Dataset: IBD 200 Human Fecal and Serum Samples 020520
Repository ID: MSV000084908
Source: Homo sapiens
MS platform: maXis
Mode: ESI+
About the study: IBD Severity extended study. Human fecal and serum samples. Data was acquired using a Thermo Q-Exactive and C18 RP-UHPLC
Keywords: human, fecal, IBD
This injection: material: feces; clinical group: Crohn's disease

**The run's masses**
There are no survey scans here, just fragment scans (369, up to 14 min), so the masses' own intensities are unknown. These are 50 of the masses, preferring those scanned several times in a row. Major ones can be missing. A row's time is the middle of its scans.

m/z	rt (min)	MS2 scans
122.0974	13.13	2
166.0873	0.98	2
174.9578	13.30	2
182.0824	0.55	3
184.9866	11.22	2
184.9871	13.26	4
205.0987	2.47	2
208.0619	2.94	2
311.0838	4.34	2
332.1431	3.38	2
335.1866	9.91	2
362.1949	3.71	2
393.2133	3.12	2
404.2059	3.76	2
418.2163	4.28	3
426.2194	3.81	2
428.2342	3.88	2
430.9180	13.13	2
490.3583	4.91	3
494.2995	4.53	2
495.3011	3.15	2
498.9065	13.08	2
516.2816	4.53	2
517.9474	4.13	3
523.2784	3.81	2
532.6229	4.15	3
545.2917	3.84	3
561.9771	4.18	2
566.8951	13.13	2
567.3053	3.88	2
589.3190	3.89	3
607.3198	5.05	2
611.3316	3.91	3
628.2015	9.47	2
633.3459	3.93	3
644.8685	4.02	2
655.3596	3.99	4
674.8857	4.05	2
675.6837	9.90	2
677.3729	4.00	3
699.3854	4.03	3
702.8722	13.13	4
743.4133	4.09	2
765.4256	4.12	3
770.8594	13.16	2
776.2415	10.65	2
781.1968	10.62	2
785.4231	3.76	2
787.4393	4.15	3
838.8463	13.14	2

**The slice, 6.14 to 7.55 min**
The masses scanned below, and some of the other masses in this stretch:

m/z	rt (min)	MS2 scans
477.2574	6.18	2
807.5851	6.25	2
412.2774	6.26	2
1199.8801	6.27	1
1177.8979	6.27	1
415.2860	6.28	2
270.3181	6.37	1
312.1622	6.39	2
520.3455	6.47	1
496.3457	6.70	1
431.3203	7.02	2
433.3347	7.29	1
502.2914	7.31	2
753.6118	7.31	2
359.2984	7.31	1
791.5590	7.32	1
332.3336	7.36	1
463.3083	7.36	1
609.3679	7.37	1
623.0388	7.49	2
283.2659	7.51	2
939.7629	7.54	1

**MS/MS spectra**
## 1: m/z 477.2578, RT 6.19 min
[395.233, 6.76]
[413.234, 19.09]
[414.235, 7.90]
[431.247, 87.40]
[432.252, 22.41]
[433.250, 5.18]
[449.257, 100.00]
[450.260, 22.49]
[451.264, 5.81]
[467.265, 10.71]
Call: Precursor loses CO to 449.257, CH2O2 to 431.247, CH2O2 + H2O to 413.234. Formula: undetermined. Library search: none.

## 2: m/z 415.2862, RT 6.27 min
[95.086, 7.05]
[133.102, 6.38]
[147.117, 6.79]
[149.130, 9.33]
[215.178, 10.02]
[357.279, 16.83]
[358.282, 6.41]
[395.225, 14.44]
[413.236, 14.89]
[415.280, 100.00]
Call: [M+Na]+ of C24H40O4: ChenoDeoxyCholic acid, CC(CCC(=O)O)C1CCC2C3C(O)CC4CC(O)CCC4(C)C3CCC12C, or an isomer much like it. Confidence 0.91.
Assigned peaks:
  95.086 C7H11+
  133.102 C10H13+
  147.117 C11H15+
  415.280 precursor

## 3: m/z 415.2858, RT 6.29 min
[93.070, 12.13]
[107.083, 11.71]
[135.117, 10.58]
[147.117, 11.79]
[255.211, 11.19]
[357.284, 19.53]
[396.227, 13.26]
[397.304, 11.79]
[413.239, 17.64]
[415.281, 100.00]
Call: Ion formula probably C24H40NaO4+. Confidence 0.75.
Assigned peaks:
  93.070 C7H9+
  135.117 C10H15+
  147.117 C11H15+
  255.211 C19H27+
  415.281 precursor

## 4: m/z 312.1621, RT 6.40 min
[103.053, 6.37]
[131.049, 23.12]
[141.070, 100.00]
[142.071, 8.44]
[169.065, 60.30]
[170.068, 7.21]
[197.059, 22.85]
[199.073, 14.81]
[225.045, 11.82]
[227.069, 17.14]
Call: Ion formula C19H22NO3+; adduct and structure open. Confidence 1.00.
Assigned peaks:
  103.053 C8H7+
  131.049 C9H7O+ (C10H15NO2 lost)
  141.070 C11H9+ (C8H13NO3 lost)
  169.065 C12H9O+ (C7H13NO2 lost)
  197.059 C13H9O2+ (C6H13NO lost)
  199.073 C13H11O2+ (C6H11NO lost)
  227.069 C14H11O3+ (C5H11N lost)

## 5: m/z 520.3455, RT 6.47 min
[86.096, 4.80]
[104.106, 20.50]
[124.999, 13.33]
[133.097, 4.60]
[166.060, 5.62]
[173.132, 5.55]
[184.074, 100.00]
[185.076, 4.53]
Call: lysophosphatidylcholine; LPC 18:2; C26H50NO7P; [M+H]+.
Assigned peaks:
  86.096 C5H12N+
  104.106 C5H14NO+
  124.999 C2H6O4P+
  173.132 C13H17+

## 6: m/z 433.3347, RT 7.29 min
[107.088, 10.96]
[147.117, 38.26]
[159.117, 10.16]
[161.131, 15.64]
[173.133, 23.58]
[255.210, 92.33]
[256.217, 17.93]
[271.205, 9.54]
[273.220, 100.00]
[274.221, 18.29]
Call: Ion C27H45O4+, likely [M+H]+ of C27H44O4; structure open. Confidence 0.95.
Assigned peaks:
  147.117 C11H15+
  159.117 C12H15+
  161.131 C12H17+
  173.133 C13H17+
  255.210 C19H27+ (C8H18O4 lost)
  271.205 C19H27O+ (C8H18O3 lost)
  273.220 C19H29O+ (C8H16O3 lost)

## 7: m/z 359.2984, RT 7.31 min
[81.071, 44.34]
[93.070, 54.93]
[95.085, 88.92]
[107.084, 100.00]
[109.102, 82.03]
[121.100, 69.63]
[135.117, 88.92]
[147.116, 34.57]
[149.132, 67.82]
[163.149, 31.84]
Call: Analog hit: FA 18:4 ethyl ester | [M+H]+ | delta +54.0470 | +C4H6. Ion C24H39O2+, neutral C24H38O2. The link is tentative.
Assigned peaks:
  81.071 C6H9+
  93.070 C7H9+
  95.085 C7H11+
  107.084 C8H11+
  109.102 C8H13+
  121.100 C9H13+
  135.117 C10H15+
  147.116 C11H15+
  149.132 C11H17+
  163.149 C12H19+ (C12H20O2 lost)

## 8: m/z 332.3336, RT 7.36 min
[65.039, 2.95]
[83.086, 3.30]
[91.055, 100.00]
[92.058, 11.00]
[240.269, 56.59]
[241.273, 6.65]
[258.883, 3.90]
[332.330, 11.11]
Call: [M]+ of C23H42N: Benzyl-dimethyl-tetradecylammonium, CCCCCCCCCCCCCC[N+](C)(C)Cc1ccccc1, or an isomer much like it. Confidence 0.95. Class: Benzene and substituted derivatives.
Assigned peaks:
  91.055 C7H7+
  240.269 C16H34N+ (C7H8 lost)
  332.330 precursor

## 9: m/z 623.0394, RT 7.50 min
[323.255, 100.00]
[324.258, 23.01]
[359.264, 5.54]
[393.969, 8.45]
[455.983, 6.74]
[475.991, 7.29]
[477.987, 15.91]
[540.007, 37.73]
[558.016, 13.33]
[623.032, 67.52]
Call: Reads as inorganic or metal-containing ion. This scan alone may not settle the call. Confidence 0.78.

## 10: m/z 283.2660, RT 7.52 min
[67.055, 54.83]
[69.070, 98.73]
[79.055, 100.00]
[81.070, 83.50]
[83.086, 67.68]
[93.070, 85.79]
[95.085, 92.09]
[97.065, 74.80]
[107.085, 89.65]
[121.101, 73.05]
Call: C18H34O2, [M+H]+: FA 18:1 or an isomer (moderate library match). Double-bond position and branching are not determined.
Assigned peaks:
  67.055 C5H7+
  69.070 C5H9+
  79.055 C6H7+
  81.070 C6H9+
  83.086 C6H11+
  93.070 C7H9+
  95.085 C7H11+ (C11H24O2 lost)
  97.065 C6H9O+ (C12H26O lost)
  107.085 C8H11+
  121.101 C9H13+

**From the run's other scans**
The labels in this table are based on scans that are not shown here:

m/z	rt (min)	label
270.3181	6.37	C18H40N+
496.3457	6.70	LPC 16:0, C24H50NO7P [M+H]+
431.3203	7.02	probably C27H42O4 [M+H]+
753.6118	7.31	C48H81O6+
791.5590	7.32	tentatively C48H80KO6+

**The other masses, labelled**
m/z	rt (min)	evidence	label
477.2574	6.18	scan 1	unknown
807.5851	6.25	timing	probably [2M+Na]+ of the molecule that gives 415.2860 (ChenoDeoxyCholic acid or an isomer)
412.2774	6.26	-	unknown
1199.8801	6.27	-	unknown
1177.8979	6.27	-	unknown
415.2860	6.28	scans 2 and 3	ChenoDeoxyCholic acid or an isomer, C24H40O4 [M+Na]+
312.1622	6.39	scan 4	C19H22NO3+
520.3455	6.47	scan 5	LPC 18:2, C26H50NO7P [M+H]+
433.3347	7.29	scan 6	probably C27H44O4 [M+H]+
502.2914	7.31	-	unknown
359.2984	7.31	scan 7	probably C24H38O2 [M+H]+
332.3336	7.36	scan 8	Benzyl-dimethyl-tetradecylammonium or an isomer, C23H42N [M]+, usually a lab contaminant
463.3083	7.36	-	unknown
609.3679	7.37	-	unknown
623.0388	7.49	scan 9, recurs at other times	probably an inorganic or metal-containing ion (perhaps background, or a peak's tail)
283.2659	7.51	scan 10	tentatively FA 18:1 or an isomer, C18H34O2 [M+H]+
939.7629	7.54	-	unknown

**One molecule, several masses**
- At 6.28 min, 2 masses probably come from one molecule, ChenoDeoxyCholic acid or an isomer (C24H40O4): 415.2860 [M+Na]+ and 807.5851 [2M+Na]+.